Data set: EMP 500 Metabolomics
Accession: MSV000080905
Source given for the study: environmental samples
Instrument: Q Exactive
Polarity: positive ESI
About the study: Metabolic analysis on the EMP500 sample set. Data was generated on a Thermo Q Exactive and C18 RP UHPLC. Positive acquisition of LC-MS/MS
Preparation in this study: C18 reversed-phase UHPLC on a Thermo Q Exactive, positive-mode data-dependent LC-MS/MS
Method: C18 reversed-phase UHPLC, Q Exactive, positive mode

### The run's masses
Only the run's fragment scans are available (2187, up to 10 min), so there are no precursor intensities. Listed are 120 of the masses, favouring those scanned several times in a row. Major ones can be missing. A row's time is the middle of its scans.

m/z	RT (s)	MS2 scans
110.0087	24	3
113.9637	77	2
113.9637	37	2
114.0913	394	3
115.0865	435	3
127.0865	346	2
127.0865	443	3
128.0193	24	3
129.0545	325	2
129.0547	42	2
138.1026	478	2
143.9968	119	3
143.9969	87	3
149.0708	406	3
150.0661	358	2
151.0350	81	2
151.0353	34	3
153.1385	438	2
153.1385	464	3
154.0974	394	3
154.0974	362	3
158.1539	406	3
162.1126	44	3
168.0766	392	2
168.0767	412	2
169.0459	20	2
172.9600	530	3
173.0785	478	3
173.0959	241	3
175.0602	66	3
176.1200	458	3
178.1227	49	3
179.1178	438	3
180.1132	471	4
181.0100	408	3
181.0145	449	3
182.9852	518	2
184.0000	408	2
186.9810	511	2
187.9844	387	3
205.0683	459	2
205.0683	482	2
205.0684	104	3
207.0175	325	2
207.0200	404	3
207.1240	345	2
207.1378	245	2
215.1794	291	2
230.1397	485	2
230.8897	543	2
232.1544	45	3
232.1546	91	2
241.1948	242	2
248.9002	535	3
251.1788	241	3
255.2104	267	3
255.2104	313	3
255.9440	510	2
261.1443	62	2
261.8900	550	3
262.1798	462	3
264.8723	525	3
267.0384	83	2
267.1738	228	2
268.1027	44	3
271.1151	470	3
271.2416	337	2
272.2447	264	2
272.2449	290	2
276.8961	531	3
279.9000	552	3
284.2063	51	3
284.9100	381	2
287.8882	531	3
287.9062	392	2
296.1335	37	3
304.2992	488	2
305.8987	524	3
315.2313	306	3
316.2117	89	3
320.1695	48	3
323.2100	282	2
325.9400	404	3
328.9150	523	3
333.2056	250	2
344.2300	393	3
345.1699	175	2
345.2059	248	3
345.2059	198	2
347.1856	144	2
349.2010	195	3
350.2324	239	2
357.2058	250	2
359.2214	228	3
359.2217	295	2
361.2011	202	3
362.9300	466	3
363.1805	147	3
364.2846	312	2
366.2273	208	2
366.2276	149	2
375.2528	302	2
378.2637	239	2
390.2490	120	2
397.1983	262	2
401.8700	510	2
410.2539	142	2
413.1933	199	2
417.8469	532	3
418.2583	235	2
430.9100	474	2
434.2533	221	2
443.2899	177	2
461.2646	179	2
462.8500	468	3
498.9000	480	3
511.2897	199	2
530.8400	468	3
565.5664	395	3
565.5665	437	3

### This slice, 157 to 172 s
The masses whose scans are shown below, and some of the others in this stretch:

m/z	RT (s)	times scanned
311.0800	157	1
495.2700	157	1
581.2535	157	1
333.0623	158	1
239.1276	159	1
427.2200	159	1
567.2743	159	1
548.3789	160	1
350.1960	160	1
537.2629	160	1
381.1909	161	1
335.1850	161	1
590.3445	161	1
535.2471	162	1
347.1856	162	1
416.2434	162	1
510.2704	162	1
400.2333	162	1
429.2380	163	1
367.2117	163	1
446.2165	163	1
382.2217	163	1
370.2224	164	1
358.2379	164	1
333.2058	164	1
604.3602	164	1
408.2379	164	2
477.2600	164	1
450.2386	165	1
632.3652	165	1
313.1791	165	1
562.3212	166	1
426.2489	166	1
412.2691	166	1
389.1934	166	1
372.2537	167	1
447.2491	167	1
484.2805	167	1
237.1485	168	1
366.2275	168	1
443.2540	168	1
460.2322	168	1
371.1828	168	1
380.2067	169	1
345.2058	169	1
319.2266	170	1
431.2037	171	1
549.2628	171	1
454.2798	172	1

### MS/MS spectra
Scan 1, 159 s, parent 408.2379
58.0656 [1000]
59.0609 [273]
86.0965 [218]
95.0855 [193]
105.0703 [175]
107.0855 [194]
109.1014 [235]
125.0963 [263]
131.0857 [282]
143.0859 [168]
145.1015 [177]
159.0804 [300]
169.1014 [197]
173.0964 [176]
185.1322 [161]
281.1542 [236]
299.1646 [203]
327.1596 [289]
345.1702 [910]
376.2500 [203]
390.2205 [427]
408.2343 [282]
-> Fragments with one fitting formula: 169.1014 C13H13+, 145.1015 C11H13+, 143.0859 C11H11+, 131.0857 C10H11+, 125.0963 C8H13O+, 109.1014 C8H13+, 107.0855 C8H11+, 105.0703 C8H9+, 95.0855 C7H11+, 86.0965 C5H12N+, 59.0609 C2H7N2+, 58.0656 C3H8N+. No confident formula. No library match.

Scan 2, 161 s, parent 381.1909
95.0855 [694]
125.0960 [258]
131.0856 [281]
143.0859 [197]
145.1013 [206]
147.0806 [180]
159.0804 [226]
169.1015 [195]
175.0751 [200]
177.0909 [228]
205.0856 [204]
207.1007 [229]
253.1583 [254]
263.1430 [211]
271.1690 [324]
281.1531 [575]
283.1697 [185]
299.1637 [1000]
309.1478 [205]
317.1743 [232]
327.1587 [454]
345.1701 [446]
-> Ion C20H29O7+, likely [M+H]+ of C20H28O7; structure open. Confidence 0.96.
Peaks: 345.1701: C20H25O5+ (loss of 2 H2O); 327.1587: C20H23O4+ (loss of 3 H2O); 317.1743: C19H25O4+ (loss of CH2O2 + H2O); 309.1478: C20H21O3+; 299.1637: C19H23O3+; 283.1697: C19H23O2+; 281.1531: C19H21O2+; 271.1690: C18H23O2+ (loss of C2H6O5); 263.1430: C19H19O+; 253.1583: C18H21O+; 207.1007: C12H15O3+ (loss of C8H14O4); 205.0856: C12H13O3+ (loss of C8H16O4); 177.0909: C11H13O2+; 175.0751: C11H11O2+; 169.1015: C13H13+; 159.0804: C11H11O+; 147.0806: C10H11O+; 145.1013: C11H13+; 143.0859: C11H11+; 131.0856: C10H11+; 125.0960: C8H13O+; 95.0855: C7H11+

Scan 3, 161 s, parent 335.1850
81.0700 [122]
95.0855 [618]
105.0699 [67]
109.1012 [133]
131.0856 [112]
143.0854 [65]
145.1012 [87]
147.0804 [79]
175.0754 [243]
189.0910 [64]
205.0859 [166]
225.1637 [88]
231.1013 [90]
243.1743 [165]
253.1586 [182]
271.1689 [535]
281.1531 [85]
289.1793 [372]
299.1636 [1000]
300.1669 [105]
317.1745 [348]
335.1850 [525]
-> The ion is C19H27O5+. Confidence 0.99.
Peaks: 335.1850: C19H27O5+ precursor; 317.1745: C19H25O4+ (loss of H2O); 299.1636: C19H23O3+ (loss of 2 H2O); 289.1793: C18H25O3+ (loss of CH2O2); 281.1531: C19H21O2+ (loss of 3 H2O); 271.1689: C18H23O2+ (loss of CH2O2 + H2O); 253.1586: C18H21O+; 243.1743: C17H23O+ (loss of C2H4O4); 231.1013: C14H15O3+ (loss of C5H12O2); 225.1637: C17H21+ (loss of C2H6O5); 205.0859: C12H13O3+ (loss of C7H14O2); 189.0910: C12H13O2+ (loss of C7H14O3); 175.0754: C11H11O2+ (loss of C8H16O3); 147.0804: C10H11O+ (loss of C9H16O4); 145.1012: C11H13+ (loss of C8H14O5); 143.0854: C11H11+ (loss of C8H16O5); 131.0856: C10H11+; 109.1012: C8H13+; 105.0699: C8H9+; 95.0855: C7H11+; 81.0700: C6H9+

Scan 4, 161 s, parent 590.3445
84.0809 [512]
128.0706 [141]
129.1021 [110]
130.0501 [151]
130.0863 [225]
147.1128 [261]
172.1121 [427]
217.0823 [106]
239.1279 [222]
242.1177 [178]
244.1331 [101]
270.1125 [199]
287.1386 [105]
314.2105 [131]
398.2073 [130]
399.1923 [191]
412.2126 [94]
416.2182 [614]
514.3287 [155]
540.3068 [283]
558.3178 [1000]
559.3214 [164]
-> Neutral losses: CH4O to 558.3178. Fragments with one fitting formula: 172.1121 C12H14N+, 147.1128 C6H15N2O2+, 130.0863 C6H12NO2+, 130.0501 C5H8NO3+, 84.0809 C5H10N+. Candidate ion formulas, none certain: C31H48N3O8+ 0.10. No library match.

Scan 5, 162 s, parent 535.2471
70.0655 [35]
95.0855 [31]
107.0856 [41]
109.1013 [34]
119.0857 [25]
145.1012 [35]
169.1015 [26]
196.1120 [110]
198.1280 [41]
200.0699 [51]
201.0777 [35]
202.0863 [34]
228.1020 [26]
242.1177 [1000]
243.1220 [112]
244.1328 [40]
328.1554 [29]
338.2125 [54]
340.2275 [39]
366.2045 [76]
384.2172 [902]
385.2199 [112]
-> Candidate ion formulas, none certain: C27H39N2O7S+ 0.15. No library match.

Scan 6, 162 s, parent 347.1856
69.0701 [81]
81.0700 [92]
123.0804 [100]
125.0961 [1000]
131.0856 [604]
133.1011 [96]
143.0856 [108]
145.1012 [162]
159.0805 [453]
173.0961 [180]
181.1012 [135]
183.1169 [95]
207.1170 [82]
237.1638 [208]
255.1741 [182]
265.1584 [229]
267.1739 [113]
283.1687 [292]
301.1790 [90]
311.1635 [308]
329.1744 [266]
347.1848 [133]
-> The ion is C20H27O5+. Confidence 1.00.
Peaks: 347.1848: C20H27O5+ precursor; 329.1744: C20H25O4+ (loss of H2O); 311.1635: C20H23O3+ (loss of 2 H2O); 301.1790: C19H25O3+ (loss of CH2O2); 283.1687: C19H23O2+ (loss of CH2O2 + H2O); 267.1739: C19H23O+ (loss of CH4O4); 265.1584: C19H21O+; 255.1741: C18H23O+ (loss of C2H4O4); 237.1638: C18H21+ (loss of C2H6O5); 183.1169: C14H15+ (loss of C6H12O5); 181.1012: C14H13+ (loss of C6H14O5); 173.0961: C12H13O+ (loss of C8H14O4); 159.0805: C11H11O+ (loss of C9H16O4); 145.1012: C11H13+; 143.0856: C11H11+; 133.1011: C10H13+; 131.0856: C10H11+; 125.0961: C8H13O+; 123.0804: C8H11O+; 81.0700: C6H9+; 69.0701: C5H9+

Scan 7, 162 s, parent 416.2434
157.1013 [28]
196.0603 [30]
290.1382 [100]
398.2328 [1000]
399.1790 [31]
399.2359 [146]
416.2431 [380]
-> Ion C24H34NO5+, likely [M+H]+ of C24H33NO5; structure open. Confidence 0.74.
Peaks: 416.2431: C24H34NO5+ precursor; 398.2328: C24H32NO4+ (loss of H2O); 290.1382: C16H20NO4+ (loss of C8H14O)

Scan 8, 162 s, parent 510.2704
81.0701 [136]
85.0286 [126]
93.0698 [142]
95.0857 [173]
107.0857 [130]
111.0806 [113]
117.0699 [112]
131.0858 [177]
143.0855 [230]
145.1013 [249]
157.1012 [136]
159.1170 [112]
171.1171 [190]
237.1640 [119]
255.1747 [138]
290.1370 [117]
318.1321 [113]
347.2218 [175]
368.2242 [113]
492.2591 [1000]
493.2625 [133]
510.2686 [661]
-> Neutral losses: H2O to 492.2591. Candidate ion formulas, none certain: C26H40NO9+ 0.77; C27H44NO4S2+ 0.15. Under C26H40NO9+: fragments: 492.2591 C26H38NO8+, 347.2218 C21H31O4+, 318.1321 C17H20NO5+, 255.1747 C18H23O+, 237.1640 C18H21+, 171.1171 C13H15+, 159.1170 C12H15+, 157.1012 C12H13+, 145.1013 C11H13+, 143.0855 C11H11+, 131.0858 C10H11+, 117.0699 C9H9+, 111.0806 C7H11O+, 107.0857 C8H11+, 95.0857 C7H11+, 93.0698 C7H9+, 85.0286 C4H5O2+, 81.0701 C6H9+. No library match.

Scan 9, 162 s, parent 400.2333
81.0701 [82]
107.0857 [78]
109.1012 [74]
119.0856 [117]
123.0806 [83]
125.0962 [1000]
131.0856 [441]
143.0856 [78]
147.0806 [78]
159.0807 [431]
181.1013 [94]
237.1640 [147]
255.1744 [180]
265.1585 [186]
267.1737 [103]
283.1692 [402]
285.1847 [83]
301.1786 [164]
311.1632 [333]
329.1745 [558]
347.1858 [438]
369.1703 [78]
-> Ion C20H34NO7+, likely [M+NH4]+ of C20H30O7; structure open. Confidence 0.99.
Peaks: 347.1858: C20H27O5+ (loss of 2 H2O + NH3); 329.1745: C20H25O4+; 311.1632: C20H23O3+; 301.1786: C19H25O3+; 285.1847: C19H25O2+; 283.1692: C19H23O2+; 267.1737: C19H23O+; 265.1585: C19H21O+; 255.1744: C18H23O+; 237.1640: C18H21+; 181.1013: C14H13+; 159.0807: C11H11O+; 147.0806: C10H11O+; 143.0856: C11H11+; 131.0856: C10H11+; 125.0962: C8H13O+; 123.0806: C8H11O+; 119.0856: C9H11+; 109.1012: C8H13+; 107.0857: C8H11+; 81.0701: C6H9+

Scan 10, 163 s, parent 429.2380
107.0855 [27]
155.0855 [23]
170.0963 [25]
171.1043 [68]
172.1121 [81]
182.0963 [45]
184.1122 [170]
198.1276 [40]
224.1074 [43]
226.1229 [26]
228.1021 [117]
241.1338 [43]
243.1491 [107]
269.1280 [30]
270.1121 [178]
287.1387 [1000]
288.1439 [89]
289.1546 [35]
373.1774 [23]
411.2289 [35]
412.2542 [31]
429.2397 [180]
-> The ion is C24H33N2O5+. Confidence 0.99.
Peaks: 429.2397: C24H33N2O5+ precursor; 287.1387: C16H19N2O3+ (loss of C8H14O2); 270.1121: C16H16NO3+ (loss of C8H17NO2); 243.1491: C15H19N2O+ (loss of C9H14O4); 241.1338: C15H17N2O+ (loss of C9H16O4); 228.1021: C14H14NO2+; 224.1074: C15H14NO+; 198.1276: C14H16N+; 184.1122: C13H14N+; 182.0963: C13H12N+; 172.1121: C12H14N+

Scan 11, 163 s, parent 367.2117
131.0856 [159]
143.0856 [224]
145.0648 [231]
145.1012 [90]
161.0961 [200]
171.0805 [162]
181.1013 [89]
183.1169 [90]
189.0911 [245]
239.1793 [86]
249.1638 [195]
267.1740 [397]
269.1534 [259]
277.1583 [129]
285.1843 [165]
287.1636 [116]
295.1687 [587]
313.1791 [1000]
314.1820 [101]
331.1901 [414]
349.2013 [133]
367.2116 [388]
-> Ion C20H31O6+, likely [M+H]+ of C20H30O6; structure open. Confidence 0.88.
Peaks: 367.2116: C20H31O6+ precursor; 349.2013: C20H29O5+ (loss of H2O); 331.1901: C20H27O4+ (loss of 2 H2O); 313.1791: C20H25O3+ (loss of 3 H2O); 295.1687: C20H23O2+; 287.1636: C18H23O3+; 285.1843: C19H25O2+; 277.1583: C20H21O+; 269.1534: C18H21O2+; 267.1740: C19H23O+; 249.1638: C19H21+; 239.1793: C18H23+; 189.0911: C12H13O2+ (loss of C8H18O4); 183.1169: C14H15+; 181.1013: C14H13+; 171.0805: C12H11O+; 161.0961: C11H13O+; 145.1012: C11H13+; 145.0648: C10H9O+; 143.0856: C11H11+; 131.0856: C10H11+
Ranked candidates for C20H30O6 [M+H]+: C=C1C2CCC3C45COC(O)(C(O)C4C(C)(C)CCC5O)C3(C1O)C2O (7%); CC1=CC2C(O)(CC(CO)=CC3C4C(C)(C)C4(O)C(O)C(C)C32O)C1O (3%); none of these (90%)

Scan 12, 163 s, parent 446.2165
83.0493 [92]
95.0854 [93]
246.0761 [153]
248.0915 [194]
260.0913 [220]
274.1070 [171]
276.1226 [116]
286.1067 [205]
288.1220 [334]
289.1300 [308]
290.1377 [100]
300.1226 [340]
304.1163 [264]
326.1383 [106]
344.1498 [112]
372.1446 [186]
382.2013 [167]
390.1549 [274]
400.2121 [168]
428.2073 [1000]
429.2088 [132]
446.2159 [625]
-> Ion C24H32NO7+, likely [M+H]+ of C24H31NO7; structure open. Confidence 0.84.
Peaks: 446.2159: C24H32NO7+ precursor; 428.2073: C24H30NO6+ (loss of H2O); 400.2121: C23H30NO5+ (loss of CH2O2); 390.1549: C20H24NO7+ (loss of C4H8); 382.2013: C23H28NO4+ (loss of CH2O2 + H2O); 372.1446: C20H22NO6+ (loss of C4H10O); 344.1498: C19H22NO5+ (loss of C5H10O2); 326.1383: C19H20NO4+ (loss of C5H12O3); 304.1163: C16H18NO5+ (loss of C8H14O2); 300.1226: C17H18NO4+ (loss of C7H14O3); 290.1377: C16H20NO4+ (loss of C8H12O3); 289.1300: C16H19NO4+•; 288.1220: C16H18NO4+ (loss of C8H14O3); 286.1067: C16H16NO4+ (loss of C8H16O3); 276.1226: C15H18NO4+ (loss of C9H14O3); 274.1070: C15H16NO4+ (loss of C9H16O3); 260.0913: C14H14NO4+ (loss of C10H18O3); 248.0915: C13H14NO4+ (loss of C11H18O3); 246.0761: C13H12NO4+; 95.0854: C7H11+; 83.0493: C5H7O+

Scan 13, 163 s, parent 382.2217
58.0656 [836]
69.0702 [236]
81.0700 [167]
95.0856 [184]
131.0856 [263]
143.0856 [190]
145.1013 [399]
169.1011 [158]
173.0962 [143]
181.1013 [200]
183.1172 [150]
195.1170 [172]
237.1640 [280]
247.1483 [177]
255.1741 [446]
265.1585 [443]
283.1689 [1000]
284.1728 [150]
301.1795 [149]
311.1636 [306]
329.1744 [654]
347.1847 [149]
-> The ion is C20H32NO6+. Confidence 1.00.
Peaks: 347.1847: C20H27O5+ (loss of H2O + NH3); 329.1744: C20H25O4+ (loss of 2 H2O + NH3); 311.1636: C20H23O3+; 301.1795: C19H25O3+; 283.1689: C19H23O2+; 265.1585: C19H21O+; 255.1741: C18H23O+; 247.1483: C19H19+; 237.1640: C18H21+; 195.1170: C15H15+; 183.1172: C14H15+; 181.1013: C14H13+; 173.0962: C12H13O+; 169.1011: C13H13+; 145.1013: C11H13+; 143.0856: C11H11+; 131.0856: C10H11+; 95.0856: C7H11+; 81.0700: C6H9+; 69.0702: C5H9+

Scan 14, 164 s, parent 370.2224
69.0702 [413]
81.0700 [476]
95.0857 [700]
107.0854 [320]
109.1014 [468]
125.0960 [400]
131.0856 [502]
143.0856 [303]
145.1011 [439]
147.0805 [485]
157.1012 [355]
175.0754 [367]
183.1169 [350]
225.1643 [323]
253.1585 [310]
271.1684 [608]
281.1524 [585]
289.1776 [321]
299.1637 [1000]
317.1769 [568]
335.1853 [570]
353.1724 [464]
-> Ion C19H32NO6+, likely [M+NH4]+ of C19H28O6; structure open. Confidence 0.97.
Peaks: 335.1853: C19H27O5+ (loss of H2O + NH3); 299.1637: C19H23O3+; 281.1524: C19H21O2+; 271.1684: C18H23O2+; 253.1585: C18H21O+; 225.1643: C17H21+; 183.1169: C14H15+; 175.0754: C11H11O2+; 157.1012: C12H13+; 147.0805: C10H11O+; 145.1011: C11H13+; 143.0856: C11H11+; 131.0856: C10H11+; 125.0960: C8H13O+; 109.1014: C8H13+; 107.0854: C8H11+; 95.0857: C7H11+; 81.0700: C6H9+; 69.0702: C5H9+

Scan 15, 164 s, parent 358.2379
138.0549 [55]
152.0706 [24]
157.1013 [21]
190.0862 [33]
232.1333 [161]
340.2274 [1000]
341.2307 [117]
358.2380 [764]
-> Ion C22H32NO3+, likely [M+H]+ of C22H31NO3; structure open. Confidence 0.96. Class: Prenol lipids.
Peaks: 358.2380: C22H32NO3+ precursor; 340.2274: C22H30NO2+ (loss of H2O); 232.1333: C14H18NO2+ (loss of C8H14O); 138.0549: C7H8NO2+
Ranked candidates for C22H31NO3 [M+H]+: Songorine, C=C1C2CC3(C1O)C1CC4C5(C)CCC(O)C4(C1N(CC)C5)C3CC2=O (19%); none of these (81%)

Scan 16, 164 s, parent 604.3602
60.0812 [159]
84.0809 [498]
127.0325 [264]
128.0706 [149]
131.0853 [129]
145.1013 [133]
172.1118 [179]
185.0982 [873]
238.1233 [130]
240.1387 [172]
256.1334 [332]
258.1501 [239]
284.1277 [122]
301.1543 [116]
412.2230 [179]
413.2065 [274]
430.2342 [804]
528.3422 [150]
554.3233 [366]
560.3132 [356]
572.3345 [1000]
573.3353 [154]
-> Neutral losses: CH4O to 572.3345. Fragments with one fitting formula: 172.1118 C12H14N+, 145.1013 C11H13+, 131.0853 C10H11+, 84.0809 C5H10N+, 60.0812 C3H10N+. No confident formula. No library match.

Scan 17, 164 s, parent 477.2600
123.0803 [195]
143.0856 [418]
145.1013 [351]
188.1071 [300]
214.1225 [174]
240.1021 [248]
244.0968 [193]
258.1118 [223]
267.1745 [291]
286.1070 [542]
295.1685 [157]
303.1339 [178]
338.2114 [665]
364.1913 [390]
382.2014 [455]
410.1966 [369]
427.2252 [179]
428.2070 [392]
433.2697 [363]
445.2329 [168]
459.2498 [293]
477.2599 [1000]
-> Tentative composition C25H37N2O7+. Confidence 0.83.
Peaks: 477.2599: C25H37N2O7+ precursor; 459.2498: C25H35N2O6+ (loss of H2O); 445.2329: C24H33N2O6+ (loss of CH4O); 433.2697: C24H37N2O5+ (loss of CO2); 428.2070: C24H30NO6+; 427.2252: C24H31N2O5+; 410.1966: C24H28NO5+; 382.2014: C23H28NO4+; 364.1913: C23H26NO3+; 338.2114: C22H28NO2+ (loss of C3H9NO5); 303.1339: C16H19N2O4+ (loss of C9H18O3); 295.1685: C20H23O2+ (loss of C5H14N2O5); 286.1070: C16H16NO4+ (loss of C9H21NO3); 267.1745: C19H23O+; 258.1118: C15H16NO3+; 244.0968: C14H14NO3+; 240.1021: C15H14NO2+; 214.1225: C14H16NO+; 188.1071: C12H14NO+; 145.1013: C11H13+; 143.0856: C11H11+; 123.0803: C8H11O+

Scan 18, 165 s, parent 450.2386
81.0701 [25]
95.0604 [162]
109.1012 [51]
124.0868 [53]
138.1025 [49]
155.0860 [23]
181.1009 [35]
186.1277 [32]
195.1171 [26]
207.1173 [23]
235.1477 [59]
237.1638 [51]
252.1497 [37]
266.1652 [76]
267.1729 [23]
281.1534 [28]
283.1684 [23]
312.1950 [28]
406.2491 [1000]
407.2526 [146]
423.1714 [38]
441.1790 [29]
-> Tentative composition C26H32N3O4+. Confidence 0.60.
Peaks: 406.2491: C25H32N3O2+ (loss of CO2); 266.1652: C17H20N3+ (loss of C9H12O4); 237.1638: C18H21+; 235.1477: C18H19+; 138.1025: C7H12N3+; 124.0868: C6H10N3+; 109.1012: C8H13+; 95.0604: C5H7N2+
Ranked candidates for C26H31N3O4 [M+H]+: O=C(O)c1nc2ccccc2n(C2CC3CCC(C2)N3C23CC4CC(CC(O)(C4)C2)C3)c1=O (8%); O=C(O)c1nc2cc(O)ccc2n(C2CC3C=CCC(C2)N3C2CC3CCCC(C3)C2)c1=O (in silico) (5%); none of these (87%)

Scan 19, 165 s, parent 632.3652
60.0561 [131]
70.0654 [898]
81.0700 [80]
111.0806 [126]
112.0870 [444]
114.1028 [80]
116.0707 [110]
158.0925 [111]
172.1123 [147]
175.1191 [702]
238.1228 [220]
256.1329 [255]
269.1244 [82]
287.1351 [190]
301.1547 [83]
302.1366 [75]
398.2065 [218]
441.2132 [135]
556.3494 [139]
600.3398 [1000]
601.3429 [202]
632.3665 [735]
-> Neutral losses: CH4O to 600.3398. Fragments with one fitting formula: 172.1123 C12H14N+, 116.0707 C5H10NO2+, 111.0806 C7H11O+, 81.0700 C6H9+, 70.0654 C4H8N+. No confident formula. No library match.

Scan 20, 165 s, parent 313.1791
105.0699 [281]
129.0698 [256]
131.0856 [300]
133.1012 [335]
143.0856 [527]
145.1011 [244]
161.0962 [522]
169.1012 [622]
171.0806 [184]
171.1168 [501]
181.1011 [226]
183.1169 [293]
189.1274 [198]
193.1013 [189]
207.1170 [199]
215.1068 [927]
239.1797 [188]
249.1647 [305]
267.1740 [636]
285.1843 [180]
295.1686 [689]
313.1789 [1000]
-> The ion is C20H25O3+. Confidence 1.00.
Peaks: 313.1789: C20H25O3+ precursor; 295.1686: C20H23O2+ (loss of H2O); 285.1843: C19H25O2+ (loss of CO); 267.1740: C19H23O+ (loss of CH2O2); 249.1647: C19H21+ (loss of CH2O2 + H2O); 239.1797: C18H23+ (loss of C2H2O3); 215.1068: C14H15O2+ (loss of C6H10O); 207.1170: C16H15+ (loss of C4H10O3); 193.1013: C15H13+ (loss of C5H12O3); 189.1274: C13H17O+ (loss of C7H8O2); 183.1169: C14H15+ (loss of C6H10O3); 181.1011: C14H13+ (loss of C6H12O3); 171.1168: C13H15+ (loss of C7H10O3); 171.0806: C12H11O+ (loss of C8H14O2); 169.1012: C13H13+ (loss of C7H12O3); 161.0962: C11H13O+ (loss of C9H12O2); 145.1011: C11H13+ (loss of C9H12O3); 143.0856: C11H11+ (loss of C9H14O3); 133.1012: C10H13+ (loss of C10H12O3); 131.0856: C10H11+ (loss of C10H14O3); 129.0698: C10H9+ (loss of C10H16O3); 105.0699: C8H9+

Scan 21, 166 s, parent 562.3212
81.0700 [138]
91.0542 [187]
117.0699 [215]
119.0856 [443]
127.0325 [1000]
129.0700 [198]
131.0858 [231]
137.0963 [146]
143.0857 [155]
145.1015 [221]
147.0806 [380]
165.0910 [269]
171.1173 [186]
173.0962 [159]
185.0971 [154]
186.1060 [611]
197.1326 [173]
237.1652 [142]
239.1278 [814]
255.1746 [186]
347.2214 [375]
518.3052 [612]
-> Fragments with one fitting formula: 171.1173 C13H15+, 145.1015 C11H13+, 143.0857 C11H11+, 137.0963 C9H13O+, 131.0858 C10H11+, 129.0700 C10H9+, 119.0856 C9H11+, 117.0699 C9H9+, 91.0542 C7H7+, 81.0700 C6H9+. No confident formula. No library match.

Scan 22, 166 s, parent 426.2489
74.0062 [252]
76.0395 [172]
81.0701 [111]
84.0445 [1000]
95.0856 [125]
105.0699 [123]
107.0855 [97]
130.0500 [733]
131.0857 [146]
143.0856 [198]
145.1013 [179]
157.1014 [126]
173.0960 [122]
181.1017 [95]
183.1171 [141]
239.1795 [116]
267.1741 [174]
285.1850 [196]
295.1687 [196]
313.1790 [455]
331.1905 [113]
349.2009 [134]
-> Tentative composition C22H36NO7+. This scan alone may not settle the call. Confidence 0.88.
Peaks: 349.2009: C20H29O5+ (loss of C2H7NO2); 331.1905: C20H27O4+; 313.1790: C20H25O3+; 295.1687: C20H23O2+; 285.1850: C19H25O2+; 267.1741: C19H23O+; 183.1171: C14H15+; 181.1017: C14H13+; 173.0960: C12H13O+; 157.1014: C12H13+; 145.1013: C11H13+; 143.0856: C11H11+; 131.0857: C10H11+; 107.0855: C8H11+; 105.0699: C8H9+; 95.0856: C7H11+; 81.0701: C6H9+

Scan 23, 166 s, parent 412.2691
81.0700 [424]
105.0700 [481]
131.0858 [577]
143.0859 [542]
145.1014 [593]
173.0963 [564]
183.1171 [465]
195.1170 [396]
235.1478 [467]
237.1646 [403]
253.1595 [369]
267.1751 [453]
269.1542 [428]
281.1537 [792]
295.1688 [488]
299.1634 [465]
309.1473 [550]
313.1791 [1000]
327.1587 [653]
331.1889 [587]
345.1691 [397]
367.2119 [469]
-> Tentative composition C22H38NO6+. Confidence 0.59.
Peaks: 367.2119: C20H31O6+ (loss of C2H7N); 331.1889: C20H27O4+; 313.1791: C20H25O3+; 299.1634: C19H23O3+; 295.1688: C20H23O2+; 281.1537: C19H21O2+; 267.1751: C19H23O+; 195.1170: C15H15+; 183.1171: C14H15+; 173.0963: C12H13O+; 145.1014: C11H13+; 143.0859: C11H11+; 131.0858: C10H11+; 105.0700: C8H9+; 81.0700: C6H9+

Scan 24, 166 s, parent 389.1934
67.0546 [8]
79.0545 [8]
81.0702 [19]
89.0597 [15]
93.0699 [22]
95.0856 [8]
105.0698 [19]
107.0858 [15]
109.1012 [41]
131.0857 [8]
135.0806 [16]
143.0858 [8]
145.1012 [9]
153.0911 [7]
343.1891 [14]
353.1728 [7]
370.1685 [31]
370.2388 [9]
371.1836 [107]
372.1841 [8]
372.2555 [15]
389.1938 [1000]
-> Elutes with scan 11, and the two masses fit one molecule, C20H30O6, as [M+H]+ there and [M+Na]+ here. That would make the ion C20H30NaO6+.
Peaks: 389.1938: C20H30NaO6+ precursor; 371.1836: C20H28NaO5+ (loss of H2O); 343.1891: C19H28NaO4+ (loss of CH2O2); 153.0911: C9H13O2+; 145.1012: C11H13+; 143.0858: C11H11+; 135.0806: C9H11O+; 131.0857: C10H11+; 109.1012: C8H13+; 107.0858: C8H11+; 105.0698: C8H9+; 95.0856: C7H11+; 93.0699: C7H9+; 89.0597: C4H9O2+; 81.0702: C6H9+; 79.0545: C6H7+; 67.0546: C5H7+

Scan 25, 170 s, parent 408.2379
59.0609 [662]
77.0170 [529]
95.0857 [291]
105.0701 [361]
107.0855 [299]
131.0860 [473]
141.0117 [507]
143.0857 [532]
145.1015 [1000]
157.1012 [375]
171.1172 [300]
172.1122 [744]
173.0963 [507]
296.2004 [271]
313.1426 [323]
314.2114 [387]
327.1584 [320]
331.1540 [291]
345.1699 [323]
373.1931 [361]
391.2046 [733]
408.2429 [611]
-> Fragments with one fitting formula: 172.1122 C12H14N+, 171.1172 C13H15+, 157.1012 C12H13+, 145.1015 C11H13+, 143.0857 C11H11+, 131.0860 C10H11+, 107.0855 C8H11+, 105.0701 C8H9+, 95.0857 C7H11+, 59.0609 C2H7N2+. No confident formula. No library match.

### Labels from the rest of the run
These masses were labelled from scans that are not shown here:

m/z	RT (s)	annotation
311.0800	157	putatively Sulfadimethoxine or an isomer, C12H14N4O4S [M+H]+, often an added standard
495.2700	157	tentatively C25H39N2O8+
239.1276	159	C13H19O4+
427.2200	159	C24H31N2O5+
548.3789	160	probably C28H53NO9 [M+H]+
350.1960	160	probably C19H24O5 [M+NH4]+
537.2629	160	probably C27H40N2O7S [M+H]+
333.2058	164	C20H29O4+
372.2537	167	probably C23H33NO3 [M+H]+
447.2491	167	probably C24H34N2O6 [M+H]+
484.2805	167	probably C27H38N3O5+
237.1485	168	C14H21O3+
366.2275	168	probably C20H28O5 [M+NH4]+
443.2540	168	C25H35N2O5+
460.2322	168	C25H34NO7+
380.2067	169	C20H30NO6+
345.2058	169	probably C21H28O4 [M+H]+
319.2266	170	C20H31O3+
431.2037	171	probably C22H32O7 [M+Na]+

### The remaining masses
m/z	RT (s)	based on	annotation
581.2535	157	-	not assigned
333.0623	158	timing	probably [M+Na]+ of the molecule that gives 311.0800 (putatively Sulfadimethoxine or an isomer), often an added standard
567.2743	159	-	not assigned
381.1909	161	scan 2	probably C20H28O7 [M+H]+
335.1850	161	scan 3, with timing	probably [M+H-H2O]+ of the molecule that gives 370.2224 (C19H28O6)
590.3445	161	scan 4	not assigned
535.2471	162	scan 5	not assigned
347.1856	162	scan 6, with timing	probably [M+H-2H2O]+ of the molecule that gives 400.2333 (C20H30O7)
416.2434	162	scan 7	probably C24H33NO5 [M+H]+
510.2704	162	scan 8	not assigned
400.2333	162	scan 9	probably C20H30O7 [M+NH4]+
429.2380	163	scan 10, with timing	probably [M+H-H2O]+ of the molecule that gives 447.2491 (C24H34N2O6)
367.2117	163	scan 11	probably C20H30O6 [M+H]+
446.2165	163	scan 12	probably C24H31NO7 [M+H]+
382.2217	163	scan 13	C20H32NO6+
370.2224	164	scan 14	probably C19H28O6 [M+NH4]+
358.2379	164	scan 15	probably C22H31NO3 [M+H]+
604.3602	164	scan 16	not assigned
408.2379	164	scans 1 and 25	not assigned
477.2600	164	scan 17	tentatively C25H37N2O7+
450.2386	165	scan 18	tentatively C26H32N3O4+
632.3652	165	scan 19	not assigned
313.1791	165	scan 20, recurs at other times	C20H25O3+ (perhaps background, or a peak's tail)
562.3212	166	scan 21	not assigned
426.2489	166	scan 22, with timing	probably [M+NH4]+ of the molecule that gives 431.2037 (C22H32O7)
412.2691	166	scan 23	tentatively C22H38NO6+
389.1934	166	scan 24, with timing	probably [M+Na]+ of the molecule that gives 367.2117 (C20H30O6)
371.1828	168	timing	probably [M+Na]+ of the molecule that gives 366.2275 (C20H28O5)
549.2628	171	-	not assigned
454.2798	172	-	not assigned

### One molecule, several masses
- At 157 s, 2 masses probably come from one molecule, putatively Sulfadimethoxine or an isomer (C12H14N4O4S), often an added standard: 311.0800 [M+H]+ and 333.0623 [M+Na]+.
- At 162 s, 2 masses probably come from one molecule, C20H30O7: 400.2333 [M+NH4]+ and 347.1856 [M+H-2H2O]+.
- At 163 s, 2 masses probably come from one molecule, C20H30O6: 367.2117 [M+H]+ and 389.1934 [M+Na]+.
- At 164 s, 2 masses probably come from one molecule, C19H28O6: 370.2224 [M+NH4]+ and 335.1850 [M+H-H2O]+.
- At 167 s, 2 masses probably come from one molecule, C24H34N2O6: 447.2491 [M+H]+ and 429.2380 [M+H-H2O]+.
- At 168 s, 2 masses probably come from one molecule, C20H28O5: 366.2275 [M+NH4]+ and 371.1828 [M+Na]+.
- At 171 s, 2 masses probably come from one molecule, C22H32O7: 431.2037 [M+Na]+ and 426.2489 [M+NH4]+.